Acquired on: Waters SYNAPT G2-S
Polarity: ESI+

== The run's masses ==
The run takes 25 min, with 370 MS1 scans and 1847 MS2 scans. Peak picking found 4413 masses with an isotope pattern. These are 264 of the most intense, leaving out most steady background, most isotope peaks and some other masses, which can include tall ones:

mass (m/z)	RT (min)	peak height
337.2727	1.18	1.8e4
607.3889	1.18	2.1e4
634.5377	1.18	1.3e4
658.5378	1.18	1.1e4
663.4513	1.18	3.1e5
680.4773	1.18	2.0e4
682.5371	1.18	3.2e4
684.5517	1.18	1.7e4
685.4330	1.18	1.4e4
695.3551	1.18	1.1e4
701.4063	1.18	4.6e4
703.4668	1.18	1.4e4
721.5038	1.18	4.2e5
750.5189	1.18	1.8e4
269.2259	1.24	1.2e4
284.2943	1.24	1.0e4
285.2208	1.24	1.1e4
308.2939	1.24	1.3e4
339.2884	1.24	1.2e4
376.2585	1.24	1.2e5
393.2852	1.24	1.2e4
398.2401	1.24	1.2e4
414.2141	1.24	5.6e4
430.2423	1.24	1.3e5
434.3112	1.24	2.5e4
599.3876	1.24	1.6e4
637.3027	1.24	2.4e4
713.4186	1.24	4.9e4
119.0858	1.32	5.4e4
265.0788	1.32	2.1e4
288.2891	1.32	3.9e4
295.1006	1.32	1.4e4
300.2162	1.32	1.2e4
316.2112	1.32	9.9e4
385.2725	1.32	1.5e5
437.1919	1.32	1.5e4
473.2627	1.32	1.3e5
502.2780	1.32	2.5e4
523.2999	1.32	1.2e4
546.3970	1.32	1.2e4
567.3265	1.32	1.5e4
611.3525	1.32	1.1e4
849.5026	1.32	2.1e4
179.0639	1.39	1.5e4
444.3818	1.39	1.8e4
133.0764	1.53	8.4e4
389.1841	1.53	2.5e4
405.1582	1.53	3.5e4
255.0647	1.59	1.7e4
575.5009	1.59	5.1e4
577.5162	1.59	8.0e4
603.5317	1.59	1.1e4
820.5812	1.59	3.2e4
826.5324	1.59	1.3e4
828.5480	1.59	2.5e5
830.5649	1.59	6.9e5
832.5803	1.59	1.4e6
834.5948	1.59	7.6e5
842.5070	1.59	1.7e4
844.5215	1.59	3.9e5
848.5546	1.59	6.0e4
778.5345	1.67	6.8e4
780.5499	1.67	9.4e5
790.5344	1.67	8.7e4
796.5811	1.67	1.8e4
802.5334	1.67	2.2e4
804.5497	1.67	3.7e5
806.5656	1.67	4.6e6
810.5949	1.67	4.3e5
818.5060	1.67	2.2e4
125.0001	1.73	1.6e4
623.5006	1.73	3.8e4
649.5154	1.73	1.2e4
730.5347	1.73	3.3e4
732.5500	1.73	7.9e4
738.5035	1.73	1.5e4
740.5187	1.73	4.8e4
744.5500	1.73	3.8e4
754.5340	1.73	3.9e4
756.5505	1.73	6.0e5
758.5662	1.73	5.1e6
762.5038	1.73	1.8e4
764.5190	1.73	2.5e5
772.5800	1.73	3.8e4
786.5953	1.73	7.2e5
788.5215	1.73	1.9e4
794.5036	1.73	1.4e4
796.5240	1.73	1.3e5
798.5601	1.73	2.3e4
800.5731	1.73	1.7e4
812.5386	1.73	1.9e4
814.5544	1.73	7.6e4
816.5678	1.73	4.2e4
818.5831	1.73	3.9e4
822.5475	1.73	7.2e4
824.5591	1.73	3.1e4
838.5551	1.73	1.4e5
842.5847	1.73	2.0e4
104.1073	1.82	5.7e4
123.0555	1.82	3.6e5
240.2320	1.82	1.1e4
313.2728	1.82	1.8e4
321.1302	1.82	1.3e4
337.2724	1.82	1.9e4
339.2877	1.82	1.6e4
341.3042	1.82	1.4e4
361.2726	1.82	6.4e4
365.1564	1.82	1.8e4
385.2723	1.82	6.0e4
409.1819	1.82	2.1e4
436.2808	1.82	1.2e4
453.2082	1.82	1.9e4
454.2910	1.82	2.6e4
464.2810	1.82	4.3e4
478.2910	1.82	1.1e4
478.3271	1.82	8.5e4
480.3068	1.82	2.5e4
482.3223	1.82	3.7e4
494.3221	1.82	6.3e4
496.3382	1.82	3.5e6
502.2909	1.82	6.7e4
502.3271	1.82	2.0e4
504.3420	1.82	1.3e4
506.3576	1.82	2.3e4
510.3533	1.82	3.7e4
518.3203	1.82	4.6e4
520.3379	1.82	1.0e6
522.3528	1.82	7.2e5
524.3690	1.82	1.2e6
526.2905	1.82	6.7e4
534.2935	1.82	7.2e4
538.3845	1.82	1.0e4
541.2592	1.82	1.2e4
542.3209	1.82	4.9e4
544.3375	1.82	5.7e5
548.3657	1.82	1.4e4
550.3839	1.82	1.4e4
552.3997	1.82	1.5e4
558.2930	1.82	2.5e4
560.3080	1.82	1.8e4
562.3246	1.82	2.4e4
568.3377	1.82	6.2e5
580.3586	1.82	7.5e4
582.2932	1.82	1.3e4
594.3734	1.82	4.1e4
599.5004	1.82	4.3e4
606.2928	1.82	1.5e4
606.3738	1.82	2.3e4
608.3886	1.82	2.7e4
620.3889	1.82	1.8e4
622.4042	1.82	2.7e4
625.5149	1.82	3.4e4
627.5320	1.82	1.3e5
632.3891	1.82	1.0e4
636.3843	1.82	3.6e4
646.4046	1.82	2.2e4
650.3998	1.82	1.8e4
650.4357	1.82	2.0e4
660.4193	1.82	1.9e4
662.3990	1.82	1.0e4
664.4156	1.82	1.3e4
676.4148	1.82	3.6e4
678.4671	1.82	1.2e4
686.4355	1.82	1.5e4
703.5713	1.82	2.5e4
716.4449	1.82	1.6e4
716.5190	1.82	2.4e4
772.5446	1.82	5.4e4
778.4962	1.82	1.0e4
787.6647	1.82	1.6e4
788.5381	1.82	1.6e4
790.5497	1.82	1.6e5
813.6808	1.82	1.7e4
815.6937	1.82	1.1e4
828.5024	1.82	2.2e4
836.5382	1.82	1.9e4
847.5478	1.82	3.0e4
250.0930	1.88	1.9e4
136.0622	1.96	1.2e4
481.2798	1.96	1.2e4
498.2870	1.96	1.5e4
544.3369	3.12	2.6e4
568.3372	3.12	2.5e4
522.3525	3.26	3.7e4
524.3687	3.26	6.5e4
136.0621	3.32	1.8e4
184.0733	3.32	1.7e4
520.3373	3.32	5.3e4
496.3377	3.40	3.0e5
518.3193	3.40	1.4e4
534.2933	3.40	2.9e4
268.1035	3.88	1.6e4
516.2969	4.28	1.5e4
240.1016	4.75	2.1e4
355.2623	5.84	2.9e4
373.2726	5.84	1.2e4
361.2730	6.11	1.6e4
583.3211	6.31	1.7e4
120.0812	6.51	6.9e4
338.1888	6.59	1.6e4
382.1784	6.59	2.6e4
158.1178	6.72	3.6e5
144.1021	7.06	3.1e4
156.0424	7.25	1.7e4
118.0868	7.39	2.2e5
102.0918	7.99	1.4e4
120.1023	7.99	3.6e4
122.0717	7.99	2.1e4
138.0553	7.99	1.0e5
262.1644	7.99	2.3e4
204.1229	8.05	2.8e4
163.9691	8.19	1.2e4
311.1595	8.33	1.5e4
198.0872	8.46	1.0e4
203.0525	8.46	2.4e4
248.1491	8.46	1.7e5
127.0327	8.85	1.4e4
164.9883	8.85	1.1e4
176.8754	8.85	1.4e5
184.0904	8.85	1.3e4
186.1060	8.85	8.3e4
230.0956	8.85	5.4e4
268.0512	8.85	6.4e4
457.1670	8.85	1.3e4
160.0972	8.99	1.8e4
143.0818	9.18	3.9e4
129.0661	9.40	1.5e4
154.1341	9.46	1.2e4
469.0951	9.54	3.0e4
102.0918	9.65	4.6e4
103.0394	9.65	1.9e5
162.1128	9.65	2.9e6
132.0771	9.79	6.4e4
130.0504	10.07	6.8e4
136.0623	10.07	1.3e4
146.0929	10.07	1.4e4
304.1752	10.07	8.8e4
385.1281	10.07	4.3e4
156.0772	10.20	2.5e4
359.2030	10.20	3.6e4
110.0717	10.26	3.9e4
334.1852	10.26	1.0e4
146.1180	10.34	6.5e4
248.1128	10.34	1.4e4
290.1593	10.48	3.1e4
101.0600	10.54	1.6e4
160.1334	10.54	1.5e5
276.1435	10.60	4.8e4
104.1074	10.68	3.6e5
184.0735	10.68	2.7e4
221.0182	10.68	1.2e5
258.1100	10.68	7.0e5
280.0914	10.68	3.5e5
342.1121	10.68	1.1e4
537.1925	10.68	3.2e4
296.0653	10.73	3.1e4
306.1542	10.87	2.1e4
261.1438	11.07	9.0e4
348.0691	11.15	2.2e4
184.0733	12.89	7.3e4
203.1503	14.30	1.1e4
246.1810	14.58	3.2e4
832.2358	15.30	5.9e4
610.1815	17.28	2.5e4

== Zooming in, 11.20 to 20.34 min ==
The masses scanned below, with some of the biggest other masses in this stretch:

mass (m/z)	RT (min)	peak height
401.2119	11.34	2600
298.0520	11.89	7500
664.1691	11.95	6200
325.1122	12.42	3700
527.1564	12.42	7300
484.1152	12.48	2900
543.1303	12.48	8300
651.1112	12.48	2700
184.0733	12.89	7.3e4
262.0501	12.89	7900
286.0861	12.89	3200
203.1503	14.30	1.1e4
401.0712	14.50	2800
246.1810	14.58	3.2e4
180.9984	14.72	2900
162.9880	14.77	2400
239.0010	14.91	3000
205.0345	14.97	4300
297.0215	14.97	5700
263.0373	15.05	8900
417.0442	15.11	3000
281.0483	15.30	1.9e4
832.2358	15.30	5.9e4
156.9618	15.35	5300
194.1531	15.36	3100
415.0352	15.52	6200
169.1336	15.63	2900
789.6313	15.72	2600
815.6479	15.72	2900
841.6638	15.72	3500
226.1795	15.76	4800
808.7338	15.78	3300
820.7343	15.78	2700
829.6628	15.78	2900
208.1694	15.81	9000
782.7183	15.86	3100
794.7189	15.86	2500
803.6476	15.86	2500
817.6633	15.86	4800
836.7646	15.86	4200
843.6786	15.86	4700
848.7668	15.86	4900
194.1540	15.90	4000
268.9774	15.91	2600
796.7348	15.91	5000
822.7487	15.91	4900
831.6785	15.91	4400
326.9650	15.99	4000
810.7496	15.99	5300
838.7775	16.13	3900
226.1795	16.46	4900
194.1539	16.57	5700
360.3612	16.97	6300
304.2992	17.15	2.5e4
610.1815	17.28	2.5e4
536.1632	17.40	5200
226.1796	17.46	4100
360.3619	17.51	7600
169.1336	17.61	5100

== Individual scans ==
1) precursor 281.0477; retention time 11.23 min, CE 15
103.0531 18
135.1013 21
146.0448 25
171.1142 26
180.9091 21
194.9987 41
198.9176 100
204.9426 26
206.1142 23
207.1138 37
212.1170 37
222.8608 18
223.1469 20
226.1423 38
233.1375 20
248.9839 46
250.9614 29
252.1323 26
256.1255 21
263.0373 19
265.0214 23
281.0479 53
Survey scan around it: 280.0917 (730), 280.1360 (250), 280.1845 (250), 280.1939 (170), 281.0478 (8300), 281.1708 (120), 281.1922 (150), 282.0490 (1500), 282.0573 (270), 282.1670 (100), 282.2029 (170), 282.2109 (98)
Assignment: Losses from the precursor: H2O to 263.0373.

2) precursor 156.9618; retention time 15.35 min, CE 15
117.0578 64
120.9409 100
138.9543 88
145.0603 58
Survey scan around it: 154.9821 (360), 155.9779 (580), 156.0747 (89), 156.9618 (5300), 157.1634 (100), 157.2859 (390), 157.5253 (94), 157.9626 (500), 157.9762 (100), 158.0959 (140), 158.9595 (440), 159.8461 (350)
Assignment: Tentative composition C2H5O4S2+.

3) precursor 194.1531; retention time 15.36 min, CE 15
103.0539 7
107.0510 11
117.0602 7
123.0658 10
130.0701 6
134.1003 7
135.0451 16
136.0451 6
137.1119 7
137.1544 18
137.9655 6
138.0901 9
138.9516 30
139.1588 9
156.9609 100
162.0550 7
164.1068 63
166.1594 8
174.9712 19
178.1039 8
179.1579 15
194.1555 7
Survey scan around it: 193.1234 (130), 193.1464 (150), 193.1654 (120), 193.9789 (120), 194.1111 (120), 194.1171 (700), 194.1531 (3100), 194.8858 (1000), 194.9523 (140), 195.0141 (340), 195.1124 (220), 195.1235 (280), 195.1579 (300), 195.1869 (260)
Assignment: Tentative composition C12H20NO+. Much of the strong signal is not assigned to this ion.

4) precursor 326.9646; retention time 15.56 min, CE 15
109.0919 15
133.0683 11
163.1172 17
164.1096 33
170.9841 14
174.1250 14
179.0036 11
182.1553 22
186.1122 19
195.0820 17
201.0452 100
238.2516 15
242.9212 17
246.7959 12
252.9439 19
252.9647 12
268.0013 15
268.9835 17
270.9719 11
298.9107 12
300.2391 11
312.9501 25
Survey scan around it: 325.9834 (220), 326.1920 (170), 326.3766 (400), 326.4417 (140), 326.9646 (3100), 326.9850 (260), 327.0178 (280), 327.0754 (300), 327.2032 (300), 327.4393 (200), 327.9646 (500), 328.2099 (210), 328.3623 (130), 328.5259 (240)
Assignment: No annotation. The spectrum may be mixed.

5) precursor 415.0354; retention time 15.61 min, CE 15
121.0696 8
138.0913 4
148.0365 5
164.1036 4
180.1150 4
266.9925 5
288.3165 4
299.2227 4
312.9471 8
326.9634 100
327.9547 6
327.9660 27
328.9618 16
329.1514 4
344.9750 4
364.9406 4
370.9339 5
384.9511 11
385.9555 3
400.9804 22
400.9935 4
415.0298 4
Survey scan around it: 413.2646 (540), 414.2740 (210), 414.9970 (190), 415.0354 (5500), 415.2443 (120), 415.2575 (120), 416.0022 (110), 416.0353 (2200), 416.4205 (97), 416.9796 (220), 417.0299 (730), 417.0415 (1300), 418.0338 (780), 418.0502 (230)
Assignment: Likely inorganic or metal-containing ion. This scan alone may not settle the call.

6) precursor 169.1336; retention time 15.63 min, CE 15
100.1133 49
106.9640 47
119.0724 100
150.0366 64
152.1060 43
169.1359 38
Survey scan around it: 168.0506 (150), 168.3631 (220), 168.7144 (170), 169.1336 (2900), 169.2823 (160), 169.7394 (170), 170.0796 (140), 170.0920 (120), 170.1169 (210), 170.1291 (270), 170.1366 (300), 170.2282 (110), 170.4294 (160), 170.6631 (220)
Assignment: Tentative composition C9H17N2O+.

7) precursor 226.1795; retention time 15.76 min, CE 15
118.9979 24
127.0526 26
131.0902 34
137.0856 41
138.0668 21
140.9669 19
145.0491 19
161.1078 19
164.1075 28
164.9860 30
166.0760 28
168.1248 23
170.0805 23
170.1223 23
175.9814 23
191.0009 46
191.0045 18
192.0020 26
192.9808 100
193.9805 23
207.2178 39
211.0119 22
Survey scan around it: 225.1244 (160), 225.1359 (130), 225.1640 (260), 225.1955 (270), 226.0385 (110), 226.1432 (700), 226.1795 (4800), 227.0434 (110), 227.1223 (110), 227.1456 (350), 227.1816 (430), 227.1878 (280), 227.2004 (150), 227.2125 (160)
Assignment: Composition C13H24NO2+; not identified further. This scan alone may not settle the call. Much of the strong signal is not assigned to this ion.

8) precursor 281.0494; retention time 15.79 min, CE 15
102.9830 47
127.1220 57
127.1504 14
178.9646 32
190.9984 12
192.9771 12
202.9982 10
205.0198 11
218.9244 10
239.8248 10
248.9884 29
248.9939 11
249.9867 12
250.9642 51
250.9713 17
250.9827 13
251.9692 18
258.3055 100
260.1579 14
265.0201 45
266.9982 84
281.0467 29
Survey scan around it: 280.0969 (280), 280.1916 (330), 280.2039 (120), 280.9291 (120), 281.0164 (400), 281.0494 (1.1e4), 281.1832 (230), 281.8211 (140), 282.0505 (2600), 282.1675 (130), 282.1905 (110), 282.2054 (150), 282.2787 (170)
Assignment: Not annotated.

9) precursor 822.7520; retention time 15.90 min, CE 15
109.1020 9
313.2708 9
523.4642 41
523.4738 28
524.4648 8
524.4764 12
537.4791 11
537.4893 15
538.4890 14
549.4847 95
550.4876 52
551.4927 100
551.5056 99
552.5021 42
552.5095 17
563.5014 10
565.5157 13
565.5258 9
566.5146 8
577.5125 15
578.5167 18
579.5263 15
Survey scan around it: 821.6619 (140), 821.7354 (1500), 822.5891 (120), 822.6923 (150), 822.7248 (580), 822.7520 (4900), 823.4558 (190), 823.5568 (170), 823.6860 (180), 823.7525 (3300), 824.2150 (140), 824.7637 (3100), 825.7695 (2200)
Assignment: Composition C51H100NO6+; not identified further. This scan alone may not settle the call.
Assigned peaks:
- 109.1020 = C8H13+
- 523.4738 = C33H63O4+
- 537.4893 = C34H65O4+
- 549.4847 = C35H65O4+
- 550.4876 = C34H64NO4+
- 551.5056 = C35H67O4+
- 552.5021 = C34H66NO4+
- 563.5014 = C36H67O4+
- 565.5157 = C36H69O4+
- 566.5146 = C35H68NO4+
- 578.5167 = C36H68NO4+

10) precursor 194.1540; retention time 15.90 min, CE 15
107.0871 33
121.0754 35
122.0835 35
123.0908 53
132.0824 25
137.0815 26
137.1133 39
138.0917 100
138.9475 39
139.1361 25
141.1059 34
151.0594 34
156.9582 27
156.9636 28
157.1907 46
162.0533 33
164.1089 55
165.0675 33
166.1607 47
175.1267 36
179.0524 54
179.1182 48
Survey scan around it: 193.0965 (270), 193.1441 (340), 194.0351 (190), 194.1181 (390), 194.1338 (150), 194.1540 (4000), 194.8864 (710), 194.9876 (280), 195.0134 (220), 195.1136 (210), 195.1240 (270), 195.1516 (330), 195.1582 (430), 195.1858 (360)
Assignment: Tentative composition C12H20NO+. Much of the strong signal is not assigned to this ion.

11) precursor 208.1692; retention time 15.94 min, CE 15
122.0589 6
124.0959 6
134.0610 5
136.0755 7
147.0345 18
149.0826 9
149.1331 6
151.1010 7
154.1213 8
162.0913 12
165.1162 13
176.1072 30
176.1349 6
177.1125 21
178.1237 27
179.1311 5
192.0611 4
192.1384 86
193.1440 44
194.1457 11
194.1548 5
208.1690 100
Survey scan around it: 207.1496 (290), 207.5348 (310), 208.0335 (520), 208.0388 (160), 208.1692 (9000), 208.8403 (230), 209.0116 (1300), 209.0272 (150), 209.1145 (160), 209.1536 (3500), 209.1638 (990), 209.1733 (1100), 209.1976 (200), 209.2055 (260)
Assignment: Composition C13H22NO+; not identified further. This scan alone may not settle the call.

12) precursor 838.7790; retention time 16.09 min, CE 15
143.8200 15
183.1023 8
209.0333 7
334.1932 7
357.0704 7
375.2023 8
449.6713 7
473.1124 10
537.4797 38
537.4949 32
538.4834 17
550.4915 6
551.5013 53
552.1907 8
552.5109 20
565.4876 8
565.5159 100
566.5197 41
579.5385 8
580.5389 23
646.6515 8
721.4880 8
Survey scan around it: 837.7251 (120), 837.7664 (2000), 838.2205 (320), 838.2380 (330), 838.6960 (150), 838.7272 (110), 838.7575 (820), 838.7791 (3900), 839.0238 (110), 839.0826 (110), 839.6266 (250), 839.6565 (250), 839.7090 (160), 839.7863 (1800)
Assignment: Tentative composition C52H104NO6+. Likely class: Glycerolipids.
Assigned peaks:
- 183.1023 = C10H15O3+
- 551.5013 = C35H67O4+
- 565.5159 = C36H69O4+
- 579.5385 = C37H71O4+
- 646.6515 = C43H84NO2+ (C9H20O4 lost)

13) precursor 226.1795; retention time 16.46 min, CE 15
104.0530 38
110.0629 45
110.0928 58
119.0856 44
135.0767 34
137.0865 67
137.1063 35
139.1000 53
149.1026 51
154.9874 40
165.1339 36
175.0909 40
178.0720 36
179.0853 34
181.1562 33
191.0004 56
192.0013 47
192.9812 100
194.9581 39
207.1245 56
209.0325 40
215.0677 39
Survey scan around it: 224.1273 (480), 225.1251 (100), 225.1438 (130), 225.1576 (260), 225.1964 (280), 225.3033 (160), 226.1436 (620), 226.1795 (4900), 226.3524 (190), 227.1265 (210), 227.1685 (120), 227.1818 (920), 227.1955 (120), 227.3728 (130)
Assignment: Tentative composition C13H24NO2+. Much of the strong signal is not assigned to this ion.

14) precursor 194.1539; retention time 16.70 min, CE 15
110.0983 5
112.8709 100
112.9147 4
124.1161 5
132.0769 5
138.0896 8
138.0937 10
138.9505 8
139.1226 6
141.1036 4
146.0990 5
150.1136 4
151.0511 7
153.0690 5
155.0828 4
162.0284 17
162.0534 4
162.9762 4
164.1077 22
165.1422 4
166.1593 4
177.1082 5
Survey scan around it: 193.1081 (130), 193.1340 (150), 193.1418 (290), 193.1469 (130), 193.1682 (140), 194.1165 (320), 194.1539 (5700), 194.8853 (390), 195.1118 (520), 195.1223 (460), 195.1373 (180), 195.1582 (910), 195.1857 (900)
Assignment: Tentative composition C12H20NO+. This scan alone may not settle the call. Much of the strong signal is not assigned to this ion.

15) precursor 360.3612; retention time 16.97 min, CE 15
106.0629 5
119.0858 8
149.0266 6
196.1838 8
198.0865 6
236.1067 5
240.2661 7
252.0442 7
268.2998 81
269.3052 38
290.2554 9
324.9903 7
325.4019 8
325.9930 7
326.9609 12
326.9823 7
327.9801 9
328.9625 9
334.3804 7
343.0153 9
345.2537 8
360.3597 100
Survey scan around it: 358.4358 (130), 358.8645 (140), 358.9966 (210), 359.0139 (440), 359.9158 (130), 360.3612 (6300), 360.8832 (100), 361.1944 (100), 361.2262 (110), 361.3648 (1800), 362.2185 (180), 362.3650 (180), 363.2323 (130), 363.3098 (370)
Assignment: Tentatively Cetalkonium, CCCCCCCCCCCCCCCC[N+](C)(C)Cc1ccccc1 or a related isomer (C25H46N, [M]+).

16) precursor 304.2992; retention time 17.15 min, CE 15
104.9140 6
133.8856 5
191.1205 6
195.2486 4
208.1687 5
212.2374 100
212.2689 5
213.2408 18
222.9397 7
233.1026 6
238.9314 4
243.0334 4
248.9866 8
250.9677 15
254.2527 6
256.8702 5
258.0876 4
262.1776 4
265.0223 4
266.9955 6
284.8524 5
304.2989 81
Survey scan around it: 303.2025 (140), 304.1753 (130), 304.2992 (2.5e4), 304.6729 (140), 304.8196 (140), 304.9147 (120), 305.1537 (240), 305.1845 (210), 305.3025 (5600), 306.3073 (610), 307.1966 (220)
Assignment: Tentatively Benzododecinium, CCCCCCCCCCCC[N+](C)(C)Cc1ccccc1 or a related isomer (C21H38N, [M]+). Likely class: Benzene and substituted derivatives.
Assigned peaks:
- 212.2374 = C14H30N+ (C7H8 lost)
- 304.2989 = C21H38N+ (precursor)

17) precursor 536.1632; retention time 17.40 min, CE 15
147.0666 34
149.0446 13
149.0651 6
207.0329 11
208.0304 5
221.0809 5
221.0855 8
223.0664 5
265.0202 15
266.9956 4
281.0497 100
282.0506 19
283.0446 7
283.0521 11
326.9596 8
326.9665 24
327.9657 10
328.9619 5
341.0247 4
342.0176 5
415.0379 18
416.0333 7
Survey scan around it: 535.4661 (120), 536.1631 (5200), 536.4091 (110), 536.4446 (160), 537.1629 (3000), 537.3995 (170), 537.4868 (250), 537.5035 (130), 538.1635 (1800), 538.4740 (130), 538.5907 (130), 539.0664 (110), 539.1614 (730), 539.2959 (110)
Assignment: Likely siloxane background ion.

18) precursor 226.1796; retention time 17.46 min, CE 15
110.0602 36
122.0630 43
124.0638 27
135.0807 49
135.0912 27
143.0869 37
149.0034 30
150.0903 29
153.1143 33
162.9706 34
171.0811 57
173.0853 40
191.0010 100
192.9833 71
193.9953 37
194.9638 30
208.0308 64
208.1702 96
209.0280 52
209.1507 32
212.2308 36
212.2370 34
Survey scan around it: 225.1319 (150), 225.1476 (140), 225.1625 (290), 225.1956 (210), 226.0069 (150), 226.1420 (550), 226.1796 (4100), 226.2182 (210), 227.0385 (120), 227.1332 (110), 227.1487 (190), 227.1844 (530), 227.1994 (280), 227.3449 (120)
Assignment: Tentative composition C13H24NO2+. Much of the strong signal is not assigned to this ion.

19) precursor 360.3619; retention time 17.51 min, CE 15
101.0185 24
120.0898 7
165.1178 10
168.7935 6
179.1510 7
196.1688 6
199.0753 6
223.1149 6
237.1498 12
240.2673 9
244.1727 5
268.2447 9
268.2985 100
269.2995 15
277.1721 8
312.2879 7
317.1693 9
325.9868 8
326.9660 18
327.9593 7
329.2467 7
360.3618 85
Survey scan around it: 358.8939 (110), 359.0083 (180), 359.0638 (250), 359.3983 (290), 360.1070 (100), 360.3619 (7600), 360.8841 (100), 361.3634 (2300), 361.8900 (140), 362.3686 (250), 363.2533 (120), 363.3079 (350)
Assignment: Tentatively Cetalkonium, CCCCCCCCCCCCCCCC[N+](C)(C)Cc1ccccc1 or a related isomer (C25H46N, [M]+). Likely class: Benzene and substituted derivatives.
Assigned peaks:
- 240.2673 = C16H34N+ (C9H12 lost)
- 268.2985 = C18H38N+ (C7H8 lost)
- 360.3618 = C25H46N+ (precursor)

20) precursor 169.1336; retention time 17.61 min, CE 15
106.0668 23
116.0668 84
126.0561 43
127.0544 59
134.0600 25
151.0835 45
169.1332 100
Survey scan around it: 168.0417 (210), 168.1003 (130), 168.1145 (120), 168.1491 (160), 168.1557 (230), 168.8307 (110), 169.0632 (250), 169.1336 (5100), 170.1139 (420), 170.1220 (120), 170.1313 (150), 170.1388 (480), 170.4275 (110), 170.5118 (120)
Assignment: Composition C9H17N2O+; not identified further. This scan alone may not settle the call. Much of the strong signal is not assigned to this ion.

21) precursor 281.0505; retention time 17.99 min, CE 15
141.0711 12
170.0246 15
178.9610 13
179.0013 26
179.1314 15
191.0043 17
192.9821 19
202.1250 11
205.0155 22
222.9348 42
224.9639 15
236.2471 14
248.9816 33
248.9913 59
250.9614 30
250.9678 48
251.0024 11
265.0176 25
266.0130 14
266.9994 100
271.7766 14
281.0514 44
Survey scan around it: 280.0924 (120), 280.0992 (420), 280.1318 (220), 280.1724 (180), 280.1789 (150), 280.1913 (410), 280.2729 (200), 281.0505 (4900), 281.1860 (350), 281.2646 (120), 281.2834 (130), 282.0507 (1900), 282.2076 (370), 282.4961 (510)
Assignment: Fragments with one fitting formula: 141.0711 C11H9+.

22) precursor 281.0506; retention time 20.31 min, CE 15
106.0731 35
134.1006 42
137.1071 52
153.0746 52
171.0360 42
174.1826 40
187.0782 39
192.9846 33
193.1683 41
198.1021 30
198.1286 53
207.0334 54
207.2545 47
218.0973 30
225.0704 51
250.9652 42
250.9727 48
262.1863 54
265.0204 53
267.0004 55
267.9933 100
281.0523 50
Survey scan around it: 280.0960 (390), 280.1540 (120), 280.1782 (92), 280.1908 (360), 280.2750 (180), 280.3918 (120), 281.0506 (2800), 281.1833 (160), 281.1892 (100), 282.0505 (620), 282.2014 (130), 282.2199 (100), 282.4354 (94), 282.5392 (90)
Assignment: No annotation.

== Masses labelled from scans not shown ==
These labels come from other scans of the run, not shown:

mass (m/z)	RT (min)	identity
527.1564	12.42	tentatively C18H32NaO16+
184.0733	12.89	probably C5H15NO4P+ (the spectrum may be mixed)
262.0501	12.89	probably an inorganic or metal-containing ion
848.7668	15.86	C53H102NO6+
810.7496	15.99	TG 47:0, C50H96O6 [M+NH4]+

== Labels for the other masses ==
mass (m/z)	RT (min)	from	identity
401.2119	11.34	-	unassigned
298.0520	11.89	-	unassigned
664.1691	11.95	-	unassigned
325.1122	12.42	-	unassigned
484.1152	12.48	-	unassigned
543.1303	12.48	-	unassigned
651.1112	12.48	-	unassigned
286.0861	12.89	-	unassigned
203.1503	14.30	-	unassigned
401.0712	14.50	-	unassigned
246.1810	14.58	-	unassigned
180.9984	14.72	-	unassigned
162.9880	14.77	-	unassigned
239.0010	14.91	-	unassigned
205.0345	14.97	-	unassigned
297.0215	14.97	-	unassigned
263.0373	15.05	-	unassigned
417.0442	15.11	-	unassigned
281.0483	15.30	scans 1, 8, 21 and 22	unassigned
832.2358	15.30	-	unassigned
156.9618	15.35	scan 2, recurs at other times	tentatively C2H5O4S2+ (perhaps background, or a peak's tail)
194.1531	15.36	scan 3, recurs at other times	tentatively C12H20NO+ (the spectrum may be mixed) (perhaps background, or a peak's tail)
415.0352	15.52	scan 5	probably an inorganic or metal-containing ion
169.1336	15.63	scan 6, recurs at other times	tentatively C9H17N2O+ (perhaps background, or a peak's tail)
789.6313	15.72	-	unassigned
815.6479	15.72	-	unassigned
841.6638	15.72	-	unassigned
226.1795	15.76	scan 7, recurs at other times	probably C13H24NO2+ (the spectrum may be mixed) (perhaps background, or a peak's tail)
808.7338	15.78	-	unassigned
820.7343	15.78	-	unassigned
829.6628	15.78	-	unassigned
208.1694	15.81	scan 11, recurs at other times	probably C13H22NO+ (perhaps background, or a peak's tail)
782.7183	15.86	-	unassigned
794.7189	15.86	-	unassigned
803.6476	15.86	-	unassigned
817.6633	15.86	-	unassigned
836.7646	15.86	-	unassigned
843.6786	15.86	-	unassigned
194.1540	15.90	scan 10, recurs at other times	tentatively C12H20NO+ (the spectrum may be mixed) (perhaps background, or a peak's tail)
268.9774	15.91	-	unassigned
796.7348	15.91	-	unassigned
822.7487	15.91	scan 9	probably C51H100NO6+
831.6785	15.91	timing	probably [M+K]+ of the molecule that gives 810.7496 (TG 47:0)
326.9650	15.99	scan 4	unassigned
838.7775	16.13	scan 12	tentatively C52H104NO6+
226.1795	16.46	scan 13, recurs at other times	tentatively C13H24NO2+ (the spectrum may be mixed) (perhaps background, or a peak's tail)
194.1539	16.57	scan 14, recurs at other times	tentatively C12H20NO+ (the spectrum may be mixed) (perhaps background, or a peak's tail)
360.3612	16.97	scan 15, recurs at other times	tentatively Cetalkonium or an isomer, C25H46N [M]+, usually a lab contaminant (perhaps background, or a peak's tail)
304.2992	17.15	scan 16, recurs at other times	tentatively Benzododecinium or an isomer, C21H38N [M]+, usually a lab contaminant (perhaps background, or a peak's tail)
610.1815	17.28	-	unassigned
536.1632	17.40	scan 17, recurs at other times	probably a siloxane background ion (perhaps background, or a peak's tail)
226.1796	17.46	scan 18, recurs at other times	tentatively C13H24NO2+ (the spectrum may be mixed) (perhaps background, or a peak's tail)
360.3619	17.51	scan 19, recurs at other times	tentatively Cetalkonium or an isomer, C25H46N [M]+, usually a lab contaminant (perhaps background, or a peak's tail)
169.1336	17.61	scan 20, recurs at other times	probably C9H17N2O+ (the spectrum may be mixed) (perhaps background, or a peak's tail)

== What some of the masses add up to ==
- At 15.99 min, 2 masses probably come from one molecule, TG 47:0 (C50H96O6): 810.7496 [M+NH4]+ and 831.6785 [M+K]+.